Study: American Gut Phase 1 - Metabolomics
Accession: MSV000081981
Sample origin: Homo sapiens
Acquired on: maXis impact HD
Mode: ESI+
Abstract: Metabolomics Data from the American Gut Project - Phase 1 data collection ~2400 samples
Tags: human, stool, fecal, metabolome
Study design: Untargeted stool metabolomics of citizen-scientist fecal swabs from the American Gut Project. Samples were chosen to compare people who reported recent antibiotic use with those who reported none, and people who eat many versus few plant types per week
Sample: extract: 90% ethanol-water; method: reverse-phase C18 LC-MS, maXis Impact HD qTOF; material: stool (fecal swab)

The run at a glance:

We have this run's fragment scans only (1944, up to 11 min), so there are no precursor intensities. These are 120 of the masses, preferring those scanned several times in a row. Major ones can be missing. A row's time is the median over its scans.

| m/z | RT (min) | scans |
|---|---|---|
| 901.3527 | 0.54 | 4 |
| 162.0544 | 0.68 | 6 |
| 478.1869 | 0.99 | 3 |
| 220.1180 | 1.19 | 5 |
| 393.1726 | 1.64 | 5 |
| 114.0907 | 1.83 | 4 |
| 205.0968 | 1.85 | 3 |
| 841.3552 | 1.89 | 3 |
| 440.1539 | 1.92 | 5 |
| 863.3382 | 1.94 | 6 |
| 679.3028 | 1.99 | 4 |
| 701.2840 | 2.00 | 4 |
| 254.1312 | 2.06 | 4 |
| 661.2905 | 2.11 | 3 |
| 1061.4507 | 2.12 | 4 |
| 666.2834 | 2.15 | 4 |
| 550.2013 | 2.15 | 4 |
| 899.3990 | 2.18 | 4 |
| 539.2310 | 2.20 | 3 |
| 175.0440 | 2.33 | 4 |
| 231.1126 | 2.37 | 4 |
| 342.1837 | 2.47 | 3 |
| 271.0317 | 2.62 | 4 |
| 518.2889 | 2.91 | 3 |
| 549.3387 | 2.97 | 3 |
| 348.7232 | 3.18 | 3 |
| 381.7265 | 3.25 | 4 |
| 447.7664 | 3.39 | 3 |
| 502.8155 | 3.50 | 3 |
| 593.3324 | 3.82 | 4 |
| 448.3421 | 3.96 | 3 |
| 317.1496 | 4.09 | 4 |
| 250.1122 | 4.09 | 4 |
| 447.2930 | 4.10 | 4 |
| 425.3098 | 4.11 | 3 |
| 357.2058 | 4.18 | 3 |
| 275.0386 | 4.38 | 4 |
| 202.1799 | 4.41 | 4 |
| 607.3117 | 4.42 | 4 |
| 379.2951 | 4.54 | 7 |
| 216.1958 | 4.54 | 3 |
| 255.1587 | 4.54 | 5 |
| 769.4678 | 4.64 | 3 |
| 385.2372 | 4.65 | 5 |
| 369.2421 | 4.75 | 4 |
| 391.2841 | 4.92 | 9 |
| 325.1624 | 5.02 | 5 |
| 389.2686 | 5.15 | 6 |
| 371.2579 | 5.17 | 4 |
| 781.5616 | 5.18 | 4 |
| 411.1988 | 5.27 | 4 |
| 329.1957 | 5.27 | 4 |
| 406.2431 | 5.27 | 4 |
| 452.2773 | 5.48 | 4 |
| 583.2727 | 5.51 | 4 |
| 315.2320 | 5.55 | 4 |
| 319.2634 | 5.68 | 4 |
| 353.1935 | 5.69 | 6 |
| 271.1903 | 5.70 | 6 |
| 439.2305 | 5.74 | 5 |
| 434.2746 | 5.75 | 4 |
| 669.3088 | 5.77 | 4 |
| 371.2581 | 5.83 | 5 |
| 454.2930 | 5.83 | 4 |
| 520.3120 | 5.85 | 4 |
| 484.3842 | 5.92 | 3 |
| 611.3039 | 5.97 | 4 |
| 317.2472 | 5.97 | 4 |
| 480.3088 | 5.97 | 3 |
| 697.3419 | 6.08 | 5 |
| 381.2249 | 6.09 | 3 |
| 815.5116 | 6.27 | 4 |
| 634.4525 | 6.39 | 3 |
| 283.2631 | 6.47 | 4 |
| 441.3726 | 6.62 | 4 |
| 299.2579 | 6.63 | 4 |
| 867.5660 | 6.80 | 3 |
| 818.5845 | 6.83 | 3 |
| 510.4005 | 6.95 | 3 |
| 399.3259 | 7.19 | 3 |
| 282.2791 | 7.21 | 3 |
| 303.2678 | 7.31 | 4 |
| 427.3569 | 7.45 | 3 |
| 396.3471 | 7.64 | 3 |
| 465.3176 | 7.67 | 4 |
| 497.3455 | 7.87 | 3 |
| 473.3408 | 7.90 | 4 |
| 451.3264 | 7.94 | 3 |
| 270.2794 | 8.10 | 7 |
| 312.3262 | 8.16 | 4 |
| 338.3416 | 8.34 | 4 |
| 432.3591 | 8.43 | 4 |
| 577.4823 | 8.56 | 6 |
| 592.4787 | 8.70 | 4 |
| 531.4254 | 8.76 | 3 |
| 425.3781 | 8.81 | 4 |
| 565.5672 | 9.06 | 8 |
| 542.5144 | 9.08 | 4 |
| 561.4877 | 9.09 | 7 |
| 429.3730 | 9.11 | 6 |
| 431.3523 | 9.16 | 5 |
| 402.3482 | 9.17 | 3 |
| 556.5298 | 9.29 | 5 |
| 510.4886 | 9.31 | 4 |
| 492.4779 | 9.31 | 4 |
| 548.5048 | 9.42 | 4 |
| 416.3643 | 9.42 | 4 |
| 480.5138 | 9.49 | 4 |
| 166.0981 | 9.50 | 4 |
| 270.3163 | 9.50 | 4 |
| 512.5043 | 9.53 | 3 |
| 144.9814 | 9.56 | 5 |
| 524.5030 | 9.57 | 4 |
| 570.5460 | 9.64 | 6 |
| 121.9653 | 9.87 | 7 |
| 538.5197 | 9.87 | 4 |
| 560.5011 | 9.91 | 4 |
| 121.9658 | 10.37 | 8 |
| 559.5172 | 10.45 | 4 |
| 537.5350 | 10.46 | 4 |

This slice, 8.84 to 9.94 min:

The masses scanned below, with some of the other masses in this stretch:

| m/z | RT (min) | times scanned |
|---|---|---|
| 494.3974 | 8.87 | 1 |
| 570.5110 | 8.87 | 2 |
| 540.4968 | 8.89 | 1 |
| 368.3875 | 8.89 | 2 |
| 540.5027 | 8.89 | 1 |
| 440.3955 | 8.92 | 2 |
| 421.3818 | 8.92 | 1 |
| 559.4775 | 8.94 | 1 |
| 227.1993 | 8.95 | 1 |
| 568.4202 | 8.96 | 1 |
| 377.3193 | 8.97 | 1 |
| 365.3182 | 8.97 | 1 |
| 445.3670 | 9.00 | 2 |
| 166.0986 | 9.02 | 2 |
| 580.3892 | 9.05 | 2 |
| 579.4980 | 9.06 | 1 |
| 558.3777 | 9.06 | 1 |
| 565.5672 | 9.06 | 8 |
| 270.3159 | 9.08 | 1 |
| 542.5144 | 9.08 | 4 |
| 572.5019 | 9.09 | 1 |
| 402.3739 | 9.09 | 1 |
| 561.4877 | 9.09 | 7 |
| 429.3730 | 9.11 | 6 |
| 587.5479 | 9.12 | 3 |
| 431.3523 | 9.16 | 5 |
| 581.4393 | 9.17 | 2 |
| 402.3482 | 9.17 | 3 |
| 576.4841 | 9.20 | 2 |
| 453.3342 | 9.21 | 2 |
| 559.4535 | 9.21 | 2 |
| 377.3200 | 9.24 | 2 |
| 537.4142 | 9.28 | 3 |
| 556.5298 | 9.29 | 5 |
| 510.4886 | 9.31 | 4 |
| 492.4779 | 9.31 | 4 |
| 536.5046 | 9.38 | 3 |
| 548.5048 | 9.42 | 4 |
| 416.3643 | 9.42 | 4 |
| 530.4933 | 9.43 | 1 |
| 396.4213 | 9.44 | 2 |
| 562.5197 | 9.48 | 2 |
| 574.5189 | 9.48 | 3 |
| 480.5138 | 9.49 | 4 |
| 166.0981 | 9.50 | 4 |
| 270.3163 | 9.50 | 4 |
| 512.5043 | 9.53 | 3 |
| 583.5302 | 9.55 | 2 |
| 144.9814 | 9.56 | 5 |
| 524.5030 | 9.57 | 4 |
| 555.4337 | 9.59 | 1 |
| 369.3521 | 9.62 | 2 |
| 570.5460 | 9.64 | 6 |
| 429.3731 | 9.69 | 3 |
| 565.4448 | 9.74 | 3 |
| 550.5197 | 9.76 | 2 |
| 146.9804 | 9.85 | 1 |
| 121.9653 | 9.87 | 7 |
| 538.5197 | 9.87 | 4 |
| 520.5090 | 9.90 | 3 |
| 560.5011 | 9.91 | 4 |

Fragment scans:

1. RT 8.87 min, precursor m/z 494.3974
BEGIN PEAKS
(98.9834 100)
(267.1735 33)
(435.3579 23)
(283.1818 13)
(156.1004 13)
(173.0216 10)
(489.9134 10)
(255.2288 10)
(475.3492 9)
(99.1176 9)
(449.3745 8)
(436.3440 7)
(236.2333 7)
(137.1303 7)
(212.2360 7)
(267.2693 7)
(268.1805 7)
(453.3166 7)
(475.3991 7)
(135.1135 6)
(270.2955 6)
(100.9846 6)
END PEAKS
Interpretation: Tentative composition C26H57NO5P+.
Annotated peaks:
m/z 98.9834 H4O4P+
m/z 212.2360 C14H30N+
m/z 435.3579 C24H52O4P+
m/z 449.3745 C25H54O4P+

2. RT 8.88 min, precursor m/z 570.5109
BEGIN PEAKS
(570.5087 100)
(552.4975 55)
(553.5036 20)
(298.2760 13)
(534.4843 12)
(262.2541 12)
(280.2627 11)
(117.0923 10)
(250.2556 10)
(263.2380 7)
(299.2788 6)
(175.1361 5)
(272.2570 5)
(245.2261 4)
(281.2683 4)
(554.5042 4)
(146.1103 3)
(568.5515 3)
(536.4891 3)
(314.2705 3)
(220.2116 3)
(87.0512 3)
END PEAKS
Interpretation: Ion C34H68NO5+, likely [M+H]+ of C34H67NO5; structure open. This scan alone may not settle the call.
Annotated peaks:
m/z 245.2261 C18H29+
m/z 272.2570 C16H34NO2+
m/z 280.2627 C18H34NO+
m/z 534.4843 C34H64NO3+
m/z 552.4975 C34H66NO4+
m/z 570.5087 C34H68NO5+ (precursor)

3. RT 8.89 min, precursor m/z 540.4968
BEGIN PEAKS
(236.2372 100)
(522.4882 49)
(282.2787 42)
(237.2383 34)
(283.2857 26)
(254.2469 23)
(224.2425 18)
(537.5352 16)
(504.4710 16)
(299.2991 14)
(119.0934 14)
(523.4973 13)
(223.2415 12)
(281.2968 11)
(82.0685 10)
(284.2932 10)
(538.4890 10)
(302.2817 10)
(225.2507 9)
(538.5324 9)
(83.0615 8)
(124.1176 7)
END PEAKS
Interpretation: Tentative composition C33H66NO4+.
Annotated peaks:
m/z 223.2415 C16H31+
m/z 236.2372 C16H30N+
m/z 254.2469 C16H32NO+
m/z 282.2787 C18H36NO+
m/z 284.2932 C18H38NO+
m/z 522.4882 C33H64NO3+

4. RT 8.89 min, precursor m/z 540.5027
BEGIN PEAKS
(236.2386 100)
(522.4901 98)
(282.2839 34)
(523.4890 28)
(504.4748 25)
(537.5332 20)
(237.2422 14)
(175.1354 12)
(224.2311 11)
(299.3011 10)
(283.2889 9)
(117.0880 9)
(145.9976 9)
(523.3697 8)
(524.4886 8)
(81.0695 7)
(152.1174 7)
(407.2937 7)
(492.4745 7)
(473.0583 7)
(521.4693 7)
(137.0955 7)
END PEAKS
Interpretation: Precursor loses H2O to 522.4901. Fragments with one fitting formula: 152.1174 C8H14N3+, 137.0955 C9H13O+, 81.0695 C6H9+. No formula scored well. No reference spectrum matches.

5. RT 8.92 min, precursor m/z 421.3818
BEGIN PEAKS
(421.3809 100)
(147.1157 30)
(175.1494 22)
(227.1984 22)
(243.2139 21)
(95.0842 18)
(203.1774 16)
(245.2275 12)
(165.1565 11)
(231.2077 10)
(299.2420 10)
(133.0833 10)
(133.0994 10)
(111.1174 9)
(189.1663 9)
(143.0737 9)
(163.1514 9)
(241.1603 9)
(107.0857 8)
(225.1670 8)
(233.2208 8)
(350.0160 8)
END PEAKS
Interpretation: Tentative composition C31H49+. This scan alone may not settle the call.

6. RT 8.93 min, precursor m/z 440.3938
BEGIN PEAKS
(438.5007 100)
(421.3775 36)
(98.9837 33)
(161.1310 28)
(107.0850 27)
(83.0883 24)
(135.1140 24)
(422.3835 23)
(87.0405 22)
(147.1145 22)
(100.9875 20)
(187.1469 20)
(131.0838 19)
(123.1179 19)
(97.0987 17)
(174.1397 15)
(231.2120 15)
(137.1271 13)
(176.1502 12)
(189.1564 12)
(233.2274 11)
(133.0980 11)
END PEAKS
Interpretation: Precursor loses H2O to 422.3835. Fragments with one fitting formula: 107.0850 C8H11+. No formula scored well. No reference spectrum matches.

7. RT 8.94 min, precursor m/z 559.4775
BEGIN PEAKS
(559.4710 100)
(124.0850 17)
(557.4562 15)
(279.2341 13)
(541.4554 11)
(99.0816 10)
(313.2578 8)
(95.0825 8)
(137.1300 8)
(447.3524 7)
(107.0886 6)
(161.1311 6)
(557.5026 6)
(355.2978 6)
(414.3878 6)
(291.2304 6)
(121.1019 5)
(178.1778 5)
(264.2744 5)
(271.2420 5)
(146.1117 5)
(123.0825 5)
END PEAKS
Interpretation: No formula scored well. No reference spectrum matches.

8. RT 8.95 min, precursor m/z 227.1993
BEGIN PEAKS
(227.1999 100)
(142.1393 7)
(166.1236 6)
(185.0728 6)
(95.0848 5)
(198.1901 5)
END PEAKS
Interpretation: Tentative composition C14H27O2+. This scan alone may not settle the call.

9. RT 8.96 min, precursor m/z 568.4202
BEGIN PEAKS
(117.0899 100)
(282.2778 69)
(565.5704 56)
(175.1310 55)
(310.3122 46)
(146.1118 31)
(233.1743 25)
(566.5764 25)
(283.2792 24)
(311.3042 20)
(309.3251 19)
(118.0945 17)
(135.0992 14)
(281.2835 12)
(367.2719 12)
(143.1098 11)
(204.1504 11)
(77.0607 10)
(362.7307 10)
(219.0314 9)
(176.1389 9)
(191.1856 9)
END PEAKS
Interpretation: No formula scored well. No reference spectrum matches.

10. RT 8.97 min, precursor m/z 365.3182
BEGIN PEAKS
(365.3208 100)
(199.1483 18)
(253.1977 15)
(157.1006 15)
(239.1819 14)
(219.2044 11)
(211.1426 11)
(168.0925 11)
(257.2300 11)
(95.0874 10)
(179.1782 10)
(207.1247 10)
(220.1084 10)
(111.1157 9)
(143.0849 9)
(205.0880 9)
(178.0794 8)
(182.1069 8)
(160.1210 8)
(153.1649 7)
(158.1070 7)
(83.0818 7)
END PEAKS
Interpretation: Tentative composition C27H41+. This scan alone may not settle the call.

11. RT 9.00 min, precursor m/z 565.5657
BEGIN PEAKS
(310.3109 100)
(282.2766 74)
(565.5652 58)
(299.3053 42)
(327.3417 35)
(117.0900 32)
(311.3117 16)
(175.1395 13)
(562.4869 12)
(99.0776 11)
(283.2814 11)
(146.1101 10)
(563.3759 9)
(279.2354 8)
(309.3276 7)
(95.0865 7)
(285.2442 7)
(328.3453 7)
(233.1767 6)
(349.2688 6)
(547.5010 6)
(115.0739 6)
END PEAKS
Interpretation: Ion C36H73N2O2+, likely [M+H]+ of C36H72N2O2; structure open. Likely class: Fatty Acyls.
Annotated peaks:
m/z 117.0900 C6H13O2+
m/z 299.3053 C18H39N2O+
m/z 310.3109 C20H40NO+
m/z 565.5652 C36H73N2O2+ (precursor)
Candidates for C36H72N2O2 [M+H]+, with the chance of each:
N-[2-(hexadecanoylamino)ethyl]octadecanamide, CCCCCCCCCCCCCCCCCC(=O)NCCNC(=O)CCCCCCCCCCCCCCC: 0.21
N-[4-(hexadecanoylamino)butyl]hexadecanamide, CCCCCCCCCCCCCCCC(=O)NCCCCNC(=O)CCCCCCCCCCCCCCC: 0.18
not listed: 0.61

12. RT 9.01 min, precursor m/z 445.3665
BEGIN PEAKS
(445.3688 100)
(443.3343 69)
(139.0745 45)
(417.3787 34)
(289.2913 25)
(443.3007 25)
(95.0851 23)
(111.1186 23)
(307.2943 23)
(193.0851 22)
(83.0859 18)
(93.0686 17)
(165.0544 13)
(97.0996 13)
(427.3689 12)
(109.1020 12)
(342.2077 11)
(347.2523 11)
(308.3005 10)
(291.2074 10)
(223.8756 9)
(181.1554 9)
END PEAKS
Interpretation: The ion is C29H49O3+. This scan alone may not settle the call.

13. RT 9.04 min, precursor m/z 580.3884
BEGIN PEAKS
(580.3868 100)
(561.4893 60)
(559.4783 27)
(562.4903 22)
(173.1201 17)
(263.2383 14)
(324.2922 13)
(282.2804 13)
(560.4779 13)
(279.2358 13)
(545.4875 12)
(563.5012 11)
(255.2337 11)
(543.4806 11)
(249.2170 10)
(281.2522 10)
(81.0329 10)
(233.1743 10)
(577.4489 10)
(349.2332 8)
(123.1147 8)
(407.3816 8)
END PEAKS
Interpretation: No formula scored well. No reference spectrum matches.

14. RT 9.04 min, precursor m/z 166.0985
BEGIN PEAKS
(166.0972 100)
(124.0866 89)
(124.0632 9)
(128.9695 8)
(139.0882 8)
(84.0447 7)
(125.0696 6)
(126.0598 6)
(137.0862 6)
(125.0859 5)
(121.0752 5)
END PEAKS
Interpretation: Precursor loses C2H2O to 124.0866. Fragments with one fitting formula: 124.0866 C6H10N3+, 121.0752 C7H9N2+, 84.0447 C4H6NO+. No formula scored well. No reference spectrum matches.

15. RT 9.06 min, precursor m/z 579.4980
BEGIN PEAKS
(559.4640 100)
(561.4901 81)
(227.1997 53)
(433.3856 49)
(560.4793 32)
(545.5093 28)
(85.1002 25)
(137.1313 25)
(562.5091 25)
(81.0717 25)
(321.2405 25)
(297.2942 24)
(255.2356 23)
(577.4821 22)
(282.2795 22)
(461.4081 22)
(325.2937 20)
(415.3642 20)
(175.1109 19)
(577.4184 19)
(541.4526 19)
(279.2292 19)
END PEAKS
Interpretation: Tentative composition C36H67O5+. This scan alone may not settle the call.

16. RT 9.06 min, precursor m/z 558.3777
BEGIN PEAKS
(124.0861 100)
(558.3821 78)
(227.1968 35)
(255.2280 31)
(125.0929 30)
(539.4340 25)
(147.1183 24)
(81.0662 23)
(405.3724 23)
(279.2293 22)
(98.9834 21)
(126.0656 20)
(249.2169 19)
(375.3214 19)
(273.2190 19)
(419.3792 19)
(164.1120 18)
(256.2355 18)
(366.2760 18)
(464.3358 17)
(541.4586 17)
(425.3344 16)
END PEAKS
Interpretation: Fragments with one fitting formula: 126.0656 C5H8N3O+, 124.0861 C6H10N3+. No formula scored well. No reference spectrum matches.

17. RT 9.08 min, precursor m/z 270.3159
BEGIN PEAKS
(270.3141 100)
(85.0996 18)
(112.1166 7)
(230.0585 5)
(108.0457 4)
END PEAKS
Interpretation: The ion is C18H40N+.

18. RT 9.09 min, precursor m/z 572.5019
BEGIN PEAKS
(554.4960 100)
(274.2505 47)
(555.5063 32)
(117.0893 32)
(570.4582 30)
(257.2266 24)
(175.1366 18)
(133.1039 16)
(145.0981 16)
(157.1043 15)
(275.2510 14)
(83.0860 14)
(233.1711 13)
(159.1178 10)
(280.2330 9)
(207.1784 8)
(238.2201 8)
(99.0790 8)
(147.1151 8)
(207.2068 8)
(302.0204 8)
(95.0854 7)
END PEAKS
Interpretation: Tentative composition C35H67NNaO3+. This ion alone may not settle the call.

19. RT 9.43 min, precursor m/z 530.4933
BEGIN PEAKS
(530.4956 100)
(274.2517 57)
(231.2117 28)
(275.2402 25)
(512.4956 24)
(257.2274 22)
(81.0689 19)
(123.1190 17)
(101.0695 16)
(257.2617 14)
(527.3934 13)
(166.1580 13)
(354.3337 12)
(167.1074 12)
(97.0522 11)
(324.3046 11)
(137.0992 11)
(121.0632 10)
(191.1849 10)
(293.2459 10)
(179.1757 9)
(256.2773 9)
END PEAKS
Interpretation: Fragments with one fitting formula: 166.1580 C11H20N+, 81.0689 C6H9+. No formula scored well. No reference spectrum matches.

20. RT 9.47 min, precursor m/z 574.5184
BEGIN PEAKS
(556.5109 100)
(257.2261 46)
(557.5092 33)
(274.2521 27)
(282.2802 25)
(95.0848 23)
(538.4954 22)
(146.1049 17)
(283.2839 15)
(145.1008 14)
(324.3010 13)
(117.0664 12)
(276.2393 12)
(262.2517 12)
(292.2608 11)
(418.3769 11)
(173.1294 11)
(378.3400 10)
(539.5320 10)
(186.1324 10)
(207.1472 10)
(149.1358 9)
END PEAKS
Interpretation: Tentative composition C37H68NO3+.

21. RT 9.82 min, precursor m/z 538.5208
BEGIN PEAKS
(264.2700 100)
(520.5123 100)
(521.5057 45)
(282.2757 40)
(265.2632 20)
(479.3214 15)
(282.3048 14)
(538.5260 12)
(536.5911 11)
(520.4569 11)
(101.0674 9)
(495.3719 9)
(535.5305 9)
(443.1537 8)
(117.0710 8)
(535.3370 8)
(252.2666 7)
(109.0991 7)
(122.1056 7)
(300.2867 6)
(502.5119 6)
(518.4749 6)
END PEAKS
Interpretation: The ion is C34H68NO3+.

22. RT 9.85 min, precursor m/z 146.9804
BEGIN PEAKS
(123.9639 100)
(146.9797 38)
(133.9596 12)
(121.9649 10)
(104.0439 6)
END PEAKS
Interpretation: Reads as inorganic or metal-containing ion.

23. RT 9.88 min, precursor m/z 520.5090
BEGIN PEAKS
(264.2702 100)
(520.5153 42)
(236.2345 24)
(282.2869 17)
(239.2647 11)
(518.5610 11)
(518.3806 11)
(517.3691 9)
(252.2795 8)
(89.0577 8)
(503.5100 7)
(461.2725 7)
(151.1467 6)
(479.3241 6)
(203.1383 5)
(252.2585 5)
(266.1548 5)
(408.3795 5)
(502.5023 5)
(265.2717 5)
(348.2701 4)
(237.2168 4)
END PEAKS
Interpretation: The ion is C34H66NO2+.

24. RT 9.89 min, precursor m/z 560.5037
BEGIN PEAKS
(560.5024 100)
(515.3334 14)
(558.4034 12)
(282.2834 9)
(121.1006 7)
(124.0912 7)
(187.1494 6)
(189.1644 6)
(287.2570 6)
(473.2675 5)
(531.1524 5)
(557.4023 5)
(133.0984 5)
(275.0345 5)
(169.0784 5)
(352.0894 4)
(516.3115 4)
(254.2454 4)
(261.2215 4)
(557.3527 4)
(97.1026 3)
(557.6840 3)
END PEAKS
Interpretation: Tentative composition C36H66NO3+. This scan alone may not settle the call.

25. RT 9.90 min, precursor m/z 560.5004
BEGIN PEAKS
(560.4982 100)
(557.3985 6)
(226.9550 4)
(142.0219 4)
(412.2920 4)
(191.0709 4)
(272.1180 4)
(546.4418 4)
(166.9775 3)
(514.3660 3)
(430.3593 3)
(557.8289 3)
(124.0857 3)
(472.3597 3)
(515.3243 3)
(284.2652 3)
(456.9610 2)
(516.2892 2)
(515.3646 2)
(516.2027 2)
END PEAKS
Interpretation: The ion is C34H67NNaO3+. This ion alone may not settle the call.

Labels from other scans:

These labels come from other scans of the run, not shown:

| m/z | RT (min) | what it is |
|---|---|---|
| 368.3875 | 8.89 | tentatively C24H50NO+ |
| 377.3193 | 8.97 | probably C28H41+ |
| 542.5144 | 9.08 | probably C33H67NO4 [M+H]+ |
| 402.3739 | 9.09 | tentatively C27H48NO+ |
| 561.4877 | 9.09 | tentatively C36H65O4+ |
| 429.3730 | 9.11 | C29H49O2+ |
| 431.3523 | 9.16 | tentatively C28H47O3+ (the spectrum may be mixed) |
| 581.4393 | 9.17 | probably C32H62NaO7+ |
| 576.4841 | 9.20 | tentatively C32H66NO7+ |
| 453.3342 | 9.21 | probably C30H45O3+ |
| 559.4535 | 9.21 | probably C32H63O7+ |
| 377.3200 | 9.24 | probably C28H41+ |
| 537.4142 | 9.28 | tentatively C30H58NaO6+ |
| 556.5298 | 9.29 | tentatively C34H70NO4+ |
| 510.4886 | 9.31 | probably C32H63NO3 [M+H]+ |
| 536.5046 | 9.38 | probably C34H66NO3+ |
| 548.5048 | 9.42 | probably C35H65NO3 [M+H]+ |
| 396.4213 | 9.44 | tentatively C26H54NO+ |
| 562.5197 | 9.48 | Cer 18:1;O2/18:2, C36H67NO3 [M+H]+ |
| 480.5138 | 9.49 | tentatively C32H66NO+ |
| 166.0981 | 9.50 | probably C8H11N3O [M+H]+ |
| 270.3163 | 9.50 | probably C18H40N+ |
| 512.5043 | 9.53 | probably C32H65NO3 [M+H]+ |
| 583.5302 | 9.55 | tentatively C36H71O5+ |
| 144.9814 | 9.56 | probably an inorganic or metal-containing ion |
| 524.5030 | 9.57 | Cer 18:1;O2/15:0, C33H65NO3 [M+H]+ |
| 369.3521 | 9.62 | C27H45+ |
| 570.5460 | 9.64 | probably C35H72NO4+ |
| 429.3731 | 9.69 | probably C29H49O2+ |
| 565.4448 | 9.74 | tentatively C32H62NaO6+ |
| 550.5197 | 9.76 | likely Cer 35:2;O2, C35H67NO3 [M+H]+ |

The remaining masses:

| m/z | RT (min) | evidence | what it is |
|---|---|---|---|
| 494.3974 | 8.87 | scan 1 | tentatively C26H57NO5P+ |
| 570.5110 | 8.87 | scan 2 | probably C34H67NO5 [M+H]+ |
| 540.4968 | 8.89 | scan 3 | tentatively C33H66NO4+ |
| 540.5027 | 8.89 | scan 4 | no label |
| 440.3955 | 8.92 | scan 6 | no label |
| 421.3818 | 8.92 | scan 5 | tentatively C31H49+ |
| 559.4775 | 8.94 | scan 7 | no label |
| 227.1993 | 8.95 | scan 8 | tentatively C14H27O2+ |
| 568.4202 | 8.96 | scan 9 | no label |
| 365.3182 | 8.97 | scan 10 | tentatively C27H41+ |
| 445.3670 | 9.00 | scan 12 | probably C29H49O3+ |
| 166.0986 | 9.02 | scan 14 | no label |
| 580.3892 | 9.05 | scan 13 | no label |
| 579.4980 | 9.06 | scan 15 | tentatively C36H67O5+ |
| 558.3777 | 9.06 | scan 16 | no label |
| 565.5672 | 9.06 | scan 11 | probably C36H72N2O2 [M+H]+ |
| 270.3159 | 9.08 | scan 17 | probably C18H40N+ |
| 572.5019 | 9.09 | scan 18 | tentatively C35H67NNaO3+ |
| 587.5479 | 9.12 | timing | probably [M+Na]+ of the molecule that gives 565.5672 (C36H72N2O2) |
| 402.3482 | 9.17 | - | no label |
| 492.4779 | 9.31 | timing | probably [M+H-H2O]+ of the molecule that gives 510.4886 (C32H63NO3) |
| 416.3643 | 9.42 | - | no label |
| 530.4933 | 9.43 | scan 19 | no label |
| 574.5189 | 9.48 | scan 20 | tentatively C37H68NO3+ |
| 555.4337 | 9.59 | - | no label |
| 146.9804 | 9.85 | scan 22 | probably an inorganic or metal-containing ion |
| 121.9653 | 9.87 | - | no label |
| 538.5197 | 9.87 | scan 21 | probably C34H68NO3+ |
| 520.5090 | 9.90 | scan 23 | probably C34H66NO2+ |
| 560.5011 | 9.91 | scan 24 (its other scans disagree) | tentatively C36H66NO3+ |

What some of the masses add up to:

- At 9.06 min, 2 masses probably come from one molecule, C36H72N2O2: 565.5672 [M+H]+ and 587.5479 [M+Na]+.
- At 9.31 min, 2 masses probably come from one molecule, C32H63NO3: 510.4886 [M+H]+ and 492.4779 [M+H-H2O]+.